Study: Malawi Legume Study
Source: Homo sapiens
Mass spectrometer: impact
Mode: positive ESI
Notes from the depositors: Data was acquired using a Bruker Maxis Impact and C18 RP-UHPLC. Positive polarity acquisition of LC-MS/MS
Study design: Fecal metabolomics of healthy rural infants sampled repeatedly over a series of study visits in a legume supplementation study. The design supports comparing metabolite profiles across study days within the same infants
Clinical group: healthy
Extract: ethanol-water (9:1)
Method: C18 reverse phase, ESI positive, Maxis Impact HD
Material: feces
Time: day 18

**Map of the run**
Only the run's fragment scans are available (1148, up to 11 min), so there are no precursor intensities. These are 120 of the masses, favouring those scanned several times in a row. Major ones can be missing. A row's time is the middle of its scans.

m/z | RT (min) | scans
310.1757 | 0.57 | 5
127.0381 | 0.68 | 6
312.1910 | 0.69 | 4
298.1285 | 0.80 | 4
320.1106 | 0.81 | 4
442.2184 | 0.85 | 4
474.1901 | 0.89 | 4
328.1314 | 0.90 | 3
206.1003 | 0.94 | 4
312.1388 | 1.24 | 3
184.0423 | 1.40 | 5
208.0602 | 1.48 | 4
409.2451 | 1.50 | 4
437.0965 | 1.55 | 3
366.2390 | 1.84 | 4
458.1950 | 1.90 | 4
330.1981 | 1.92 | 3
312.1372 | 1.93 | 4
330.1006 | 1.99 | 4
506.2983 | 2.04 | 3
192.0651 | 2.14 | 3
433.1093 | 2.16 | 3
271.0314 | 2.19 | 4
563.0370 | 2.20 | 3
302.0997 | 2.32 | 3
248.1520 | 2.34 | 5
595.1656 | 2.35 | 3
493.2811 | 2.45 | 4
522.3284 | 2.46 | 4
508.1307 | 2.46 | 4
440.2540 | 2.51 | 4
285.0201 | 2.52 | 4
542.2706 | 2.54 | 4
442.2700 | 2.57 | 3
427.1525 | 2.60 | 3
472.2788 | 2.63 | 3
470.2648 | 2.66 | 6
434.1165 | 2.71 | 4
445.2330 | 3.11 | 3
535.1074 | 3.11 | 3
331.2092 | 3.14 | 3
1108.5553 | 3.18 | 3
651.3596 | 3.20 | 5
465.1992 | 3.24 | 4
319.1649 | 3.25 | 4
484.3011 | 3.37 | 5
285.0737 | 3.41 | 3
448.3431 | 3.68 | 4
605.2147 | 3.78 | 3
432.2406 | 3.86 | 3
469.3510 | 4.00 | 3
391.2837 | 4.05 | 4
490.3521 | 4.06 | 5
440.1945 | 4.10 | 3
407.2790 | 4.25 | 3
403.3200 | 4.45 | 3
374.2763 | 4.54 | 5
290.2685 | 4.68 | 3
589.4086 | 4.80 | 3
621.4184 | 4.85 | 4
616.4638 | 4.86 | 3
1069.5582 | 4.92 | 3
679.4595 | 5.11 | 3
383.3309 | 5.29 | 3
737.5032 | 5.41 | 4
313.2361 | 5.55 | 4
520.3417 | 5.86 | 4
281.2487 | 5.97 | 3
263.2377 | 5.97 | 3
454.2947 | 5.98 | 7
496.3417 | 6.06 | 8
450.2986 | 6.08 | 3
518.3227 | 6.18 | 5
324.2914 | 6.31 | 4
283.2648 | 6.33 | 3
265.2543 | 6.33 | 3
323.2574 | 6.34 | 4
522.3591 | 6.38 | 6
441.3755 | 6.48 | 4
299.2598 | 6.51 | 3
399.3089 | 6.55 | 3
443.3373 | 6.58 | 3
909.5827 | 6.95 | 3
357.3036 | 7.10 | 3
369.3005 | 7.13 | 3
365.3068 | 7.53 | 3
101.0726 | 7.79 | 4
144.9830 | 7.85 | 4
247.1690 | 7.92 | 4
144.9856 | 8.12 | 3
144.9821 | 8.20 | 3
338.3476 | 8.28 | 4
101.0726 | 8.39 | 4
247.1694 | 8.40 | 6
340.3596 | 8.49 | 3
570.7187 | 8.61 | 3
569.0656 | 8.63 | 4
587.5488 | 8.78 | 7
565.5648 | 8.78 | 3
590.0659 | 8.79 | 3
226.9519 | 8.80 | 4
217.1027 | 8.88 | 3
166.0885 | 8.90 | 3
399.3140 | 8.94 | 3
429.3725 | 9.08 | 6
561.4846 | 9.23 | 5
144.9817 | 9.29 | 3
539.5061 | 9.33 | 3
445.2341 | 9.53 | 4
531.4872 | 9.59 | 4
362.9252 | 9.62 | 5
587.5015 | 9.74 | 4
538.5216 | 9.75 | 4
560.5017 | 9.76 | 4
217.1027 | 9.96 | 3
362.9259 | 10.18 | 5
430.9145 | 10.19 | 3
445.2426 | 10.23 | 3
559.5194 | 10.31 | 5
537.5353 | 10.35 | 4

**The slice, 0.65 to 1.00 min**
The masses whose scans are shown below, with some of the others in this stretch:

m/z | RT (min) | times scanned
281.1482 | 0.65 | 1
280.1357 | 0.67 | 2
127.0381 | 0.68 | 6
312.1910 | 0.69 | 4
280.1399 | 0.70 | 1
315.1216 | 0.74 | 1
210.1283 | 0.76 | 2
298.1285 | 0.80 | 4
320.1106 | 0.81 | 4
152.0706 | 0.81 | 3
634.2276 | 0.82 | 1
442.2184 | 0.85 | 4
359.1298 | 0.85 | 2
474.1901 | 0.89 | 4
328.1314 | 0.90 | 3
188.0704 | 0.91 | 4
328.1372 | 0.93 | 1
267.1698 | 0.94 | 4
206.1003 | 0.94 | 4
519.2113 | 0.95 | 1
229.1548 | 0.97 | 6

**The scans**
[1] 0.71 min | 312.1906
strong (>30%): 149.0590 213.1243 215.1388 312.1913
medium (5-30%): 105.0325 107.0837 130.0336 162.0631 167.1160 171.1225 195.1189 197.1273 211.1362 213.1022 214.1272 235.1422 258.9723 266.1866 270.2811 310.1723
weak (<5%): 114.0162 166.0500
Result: Tentatively Val-pro-pro, CC(C)C(N)C(=O)N1CCCC1C(=O)N1CCCC1C(=O)O or a related isomer (C15H25N3O4, [M+H]+). A better scan would help confirm this.
Peak assignments: 149.0590 C9H9O2+ | 166.0500 C8H8NO3+ | 197.1273 C10H17N2O2+ | 213.1022 C13H13N2O+ | 213.1243 C10H17N2O3+ (C5H9NO lost) | 215.1388 C10H19N2O3+ (C5H7NO lost) | 266.1866 C14H24N3O2+ (CH2O2 lost) | 312.1913 precursor

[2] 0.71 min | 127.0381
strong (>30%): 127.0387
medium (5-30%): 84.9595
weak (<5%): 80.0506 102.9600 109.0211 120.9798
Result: Best ion formula, uncertain: C6H7O3+. A better scan would help confirm this.

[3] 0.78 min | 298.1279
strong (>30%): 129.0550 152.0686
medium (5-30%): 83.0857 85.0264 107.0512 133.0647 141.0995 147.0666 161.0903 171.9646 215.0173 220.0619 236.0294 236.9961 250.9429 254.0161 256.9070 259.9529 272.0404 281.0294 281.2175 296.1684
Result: Best ion formula, uncertain: C14H20NO6+.
Peak assignments: 83.0857 C6H11+ | 129.0550 C6H9O3+ | 133.0647 C9H9O+ | 220.0619 C11H10NO4+

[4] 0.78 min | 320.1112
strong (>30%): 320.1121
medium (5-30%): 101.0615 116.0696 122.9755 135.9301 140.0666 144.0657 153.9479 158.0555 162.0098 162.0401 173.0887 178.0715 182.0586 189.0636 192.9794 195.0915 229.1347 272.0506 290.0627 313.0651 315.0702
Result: Ion formula C14H19NNaO6+; adduct and structure open. Another ion of the same compound would help confirm this.

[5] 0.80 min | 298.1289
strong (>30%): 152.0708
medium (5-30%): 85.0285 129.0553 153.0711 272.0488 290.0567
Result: Ion C14H20NO6+, likely [M+H]+ of C14H19NO6; structure open.
Candidates for C14H19NO6 [M+H]+, with the chance of each: Marumoside A, CC1OC(Oc2ccc(CC(N)=O)cc2)C(O)C(O)C1O: 0.46 | something else: 0.54
Peak assignments: 85.0285 C4H5O2+ | 129.0553 C6H9O3+ | 152.0708 C8H10NO2+ | 153.0711 C12H9+

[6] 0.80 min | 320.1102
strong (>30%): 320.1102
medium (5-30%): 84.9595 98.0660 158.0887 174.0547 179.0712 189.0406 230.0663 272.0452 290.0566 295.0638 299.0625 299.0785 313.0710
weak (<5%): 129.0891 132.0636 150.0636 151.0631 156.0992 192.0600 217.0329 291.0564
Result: Comes out with scan 5, and the two masses fit one molecule, C14H19NO6, as [M+H]+ there and [M+Na]+ here. The ion is then C14H19NNaO6+.

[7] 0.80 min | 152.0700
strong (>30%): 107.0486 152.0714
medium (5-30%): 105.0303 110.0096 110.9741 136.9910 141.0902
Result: Ion formula C8H10NO2+; adduct and structure open.
Peak assignments: 107.0486 C7H7O+ (CH3NO lost) | 152.0714 precursor

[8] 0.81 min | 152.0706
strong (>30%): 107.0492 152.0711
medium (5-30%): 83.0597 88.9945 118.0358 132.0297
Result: Ion formula C8H10NO2+; adduct and structure open.
Peak assignments: 107.0492 C7H7O+ (CH3NO lost) | 152.0711 precursor

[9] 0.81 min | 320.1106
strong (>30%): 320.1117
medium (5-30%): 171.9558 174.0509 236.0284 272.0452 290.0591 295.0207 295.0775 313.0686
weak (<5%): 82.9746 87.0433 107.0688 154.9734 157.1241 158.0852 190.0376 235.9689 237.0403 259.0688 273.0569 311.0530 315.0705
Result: Appears at about the same time as scan 5, and together they fit one molecule, C14H19NO6, as [M+H]+ there and [M+Na]+ here. The ion is then C14H19NNaO6+.

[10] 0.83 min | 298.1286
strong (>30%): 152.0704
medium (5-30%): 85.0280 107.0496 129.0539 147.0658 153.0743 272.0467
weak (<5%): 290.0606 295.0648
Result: Ion C14H20NO6+, likely [M+H]+ of C14H19NO6; structure open.
Candidates for C14H19NO6 [M+H]+, with the chance of each: Marumoside A, CC1OC(Oc2ccc(CC(N)=O)cc2)C(O)C(O)C1O: 0.46 | something else: 0.54
Peak assignments: 85.0280 C4H5O2+ | 107.0496 C7H7O+ | 129.0539 C6H9O3+ | 147.0658 C6H11O4+ | 152.0704 C8H10NO2+

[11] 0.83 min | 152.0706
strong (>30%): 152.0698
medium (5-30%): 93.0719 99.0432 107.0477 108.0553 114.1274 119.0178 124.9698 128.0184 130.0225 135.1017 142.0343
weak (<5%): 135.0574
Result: Ion formula C8H10NO2+; adduct and structure open.

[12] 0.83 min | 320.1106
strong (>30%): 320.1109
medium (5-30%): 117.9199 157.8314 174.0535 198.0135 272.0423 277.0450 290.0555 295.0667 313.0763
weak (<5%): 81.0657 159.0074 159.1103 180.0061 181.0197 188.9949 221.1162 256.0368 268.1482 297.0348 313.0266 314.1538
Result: Elutes with scan 5, and the two masses fit one molecule, C14H19NO6, as [M+H]+ there and [M+Na]+ here. That would make the ion C14H19NNaO6+.

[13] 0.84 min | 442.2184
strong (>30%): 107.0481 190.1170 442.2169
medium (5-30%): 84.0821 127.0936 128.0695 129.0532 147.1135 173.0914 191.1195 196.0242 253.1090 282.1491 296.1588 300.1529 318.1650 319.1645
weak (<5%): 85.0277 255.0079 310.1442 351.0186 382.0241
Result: Low-mass fragments fit 84.0821 C5H10N+. No formula scored well. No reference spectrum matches.

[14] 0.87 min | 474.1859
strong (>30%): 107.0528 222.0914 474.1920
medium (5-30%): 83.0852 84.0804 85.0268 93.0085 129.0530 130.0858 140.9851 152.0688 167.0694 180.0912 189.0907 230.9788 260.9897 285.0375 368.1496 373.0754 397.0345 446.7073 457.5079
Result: Low-mass fragments fit 84.0804 C5H10N+, 83.0852 C6H11+. No formula scored well. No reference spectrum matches.

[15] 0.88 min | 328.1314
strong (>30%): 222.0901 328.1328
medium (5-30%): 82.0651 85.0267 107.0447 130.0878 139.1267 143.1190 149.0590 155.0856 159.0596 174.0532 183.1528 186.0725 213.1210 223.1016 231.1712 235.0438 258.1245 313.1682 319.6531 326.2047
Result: Low-mass fragments fit 155.0856 C12H11+, 143.1190 C7H15N2O+, 82.0651 C5H8N+. No formula scored well. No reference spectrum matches.

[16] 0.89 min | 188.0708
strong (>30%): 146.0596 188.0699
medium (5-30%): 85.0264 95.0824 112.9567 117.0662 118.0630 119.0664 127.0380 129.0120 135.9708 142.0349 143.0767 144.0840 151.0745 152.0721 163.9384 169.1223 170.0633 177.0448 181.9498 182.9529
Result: Ion formula C11H10NO2+; adduct and structure open.

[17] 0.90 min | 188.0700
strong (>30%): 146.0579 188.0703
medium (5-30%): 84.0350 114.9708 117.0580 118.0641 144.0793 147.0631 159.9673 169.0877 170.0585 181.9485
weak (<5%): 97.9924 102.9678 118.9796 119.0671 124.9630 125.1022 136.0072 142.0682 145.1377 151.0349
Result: Ion formula C11H10NO2+; adduct and structure open.

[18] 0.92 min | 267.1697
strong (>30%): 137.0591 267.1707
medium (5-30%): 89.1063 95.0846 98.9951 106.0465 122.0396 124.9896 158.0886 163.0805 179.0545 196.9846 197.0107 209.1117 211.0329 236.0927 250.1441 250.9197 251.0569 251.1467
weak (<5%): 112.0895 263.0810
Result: Ion C14H23N2O3+, likely [M+H]+ of C14H22N2O3; structure open.

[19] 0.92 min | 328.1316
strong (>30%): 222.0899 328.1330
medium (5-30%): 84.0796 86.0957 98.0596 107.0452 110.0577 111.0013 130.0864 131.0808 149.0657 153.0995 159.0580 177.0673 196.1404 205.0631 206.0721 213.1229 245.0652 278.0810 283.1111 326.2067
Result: Low-mass fragments fit 131.0808 C5H11N2O2+, 86.0957 C5H12N+, 84.0796 C5H10N+. Candidate ion formulas, none certain: C14H22N3O4S+, score 0.22. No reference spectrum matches.

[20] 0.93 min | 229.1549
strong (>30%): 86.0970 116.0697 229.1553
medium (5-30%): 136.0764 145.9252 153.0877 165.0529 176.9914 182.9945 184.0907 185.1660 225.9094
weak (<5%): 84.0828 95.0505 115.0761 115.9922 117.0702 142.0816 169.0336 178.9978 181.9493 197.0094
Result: Ion C11H21N2O3+, likely [M+H]+ of C11H20N2O3; structure open. Class: Carboxylic acids and derivatives.
Candidates for C11H20N2O3 [M+H]+, with the chance of each: H-Ile-Pro-OH, CCC(C)C(N)C(=O)N1CCCC1C(=O)O: 0.23 | Leucylproline, CC(C)CC(N)C(=O)N1CCCC1C(=O)O: 0.07 | something else: 0.70
Peak assignments: 86.0970 C5H12N+ | 95.0505 C6H7O+ | 115.0761 C6H11O2+ | 116.0697 C5H10NO2+ | 136.0764 C8H10NO+ | 185.1660 C10H21N2O+ (CO2 lost) | 229.1553 precursor

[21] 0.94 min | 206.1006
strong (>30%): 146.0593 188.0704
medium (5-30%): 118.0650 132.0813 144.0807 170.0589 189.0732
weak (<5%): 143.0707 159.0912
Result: Low-mass fragments fit 144.0807 C10H10N+, 132.0813 C9H10N+, 118.0650 C8H8N+. No formula scored well. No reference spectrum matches.

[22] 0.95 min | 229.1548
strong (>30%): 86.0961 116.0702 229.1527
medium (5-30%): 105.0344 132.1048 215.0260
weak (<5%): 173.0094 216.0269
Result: Ion C11H21N2O3+, likely [M+H]+ of C11H20N2O3; structure open. Class: Carboxylic acids and derivatives. A better scan would help confirm this.
Peak assignments: 86.0961 C5H12N+ | 105.0344 C7H5O+ | 116.0702 C5H10NO2+ | 229.1527 precursor

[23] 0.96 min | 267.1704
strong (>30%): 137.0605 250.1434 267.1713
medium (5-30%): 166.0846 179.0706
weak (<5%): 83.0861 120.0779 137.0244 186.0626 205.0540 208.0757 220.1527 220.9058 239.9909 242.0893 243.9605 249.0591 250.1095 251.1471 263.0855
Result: Ion C14H23N2O3+, likely [M+H]+ of C14H22N2O3; structure open. A better scan would help confirm this.
Candidates for C14H22N2O3 [M+H]+, with the chance of each: COc1cc(CCC(=O)NCCCCN)ccc1O: 0.18 | something else: 0.82
Peak assignments: 83.0861 C6H11+ | 137.0244 C7H5O3+ | 137.0605 C8H9O2+ | 179.0706 C10H11O3+ (C4H12N2 lost) | 250.1434 C14H20NO3+ (NH3 lost) | 267.1713 precursor

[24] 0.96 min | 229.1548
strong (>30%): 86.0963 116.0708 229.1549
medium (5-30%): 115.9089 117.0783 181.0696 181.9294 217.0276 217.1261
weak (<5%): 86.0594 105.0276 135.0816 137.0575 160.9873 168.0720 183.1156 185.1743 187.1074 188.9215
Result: Ion C11H21N2O3+, likely [M+H]+ of C11H20N2O3; structure open. Class: Carboxylic acids and derivatives.
Candidates for C11H20N2O3 [M+H]+, with the chance of each: H-Ile-Pro-OH, CCC(C)C(N)C(=O)N1CCCC1C(=O)O: 0.20 | Leucylproline, CC(C)CC(N)C(=O)N1CCCC1C(=O)O: 0.08 | something else: 0.72
Peak assignments: 86.0594 C4H8NO+ | 86.0963 C5H12N+ | 116.0708 C5H10NO2+ | 135.0816 C9H11O+ | 187.1074 C8H15N2O3+ (C3H6 lost) | 229.1549 precursor

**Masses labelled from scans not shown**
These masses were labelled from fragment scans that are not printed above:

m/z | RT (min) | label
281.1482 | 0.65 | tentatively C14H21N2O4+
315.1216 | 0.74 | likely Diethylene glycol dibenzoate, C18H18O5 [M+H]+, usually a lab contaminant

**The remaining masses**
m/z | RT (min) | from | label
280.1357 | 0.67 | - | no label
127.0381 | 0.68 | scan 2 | tentatively C6H7O3+
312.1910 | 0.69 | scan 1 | tentatively Val-pro-pro or an isomer, C15H25N3O4 [M+H]+
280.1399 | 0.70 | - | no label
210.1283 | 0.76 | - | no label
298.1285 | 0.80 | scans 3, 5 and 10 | probably C14H19NO6 [M+H]+
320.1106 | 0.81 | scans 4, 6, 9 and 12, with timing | probably [M+Na]+ of the molecule that gives 298.1285 (C14H19NO6)
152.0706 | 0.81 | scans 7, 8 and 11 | C8H10NO2+
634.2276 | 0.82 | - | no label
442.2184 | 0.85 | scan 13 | no label
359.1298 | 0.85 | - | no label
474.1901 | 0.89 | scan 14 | no label
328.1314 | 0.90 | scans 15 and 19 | no label
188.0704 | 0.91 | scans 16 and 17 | probably C11H10NO2+
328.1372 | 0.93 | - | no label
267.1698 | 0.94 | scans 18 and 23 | probably C14H22N2O3 [M+H]+
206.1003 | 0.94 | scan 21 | no label
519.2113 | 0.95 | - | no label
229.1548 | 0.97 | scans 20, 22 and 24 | probably C11H20N2O3 [M+H]+

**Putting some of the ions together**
- At 0.80 min, 2 masses probably come from one molecule, C14H19NO6: 298.1285 [M+H]+ and 320.1106 [M+Na]+.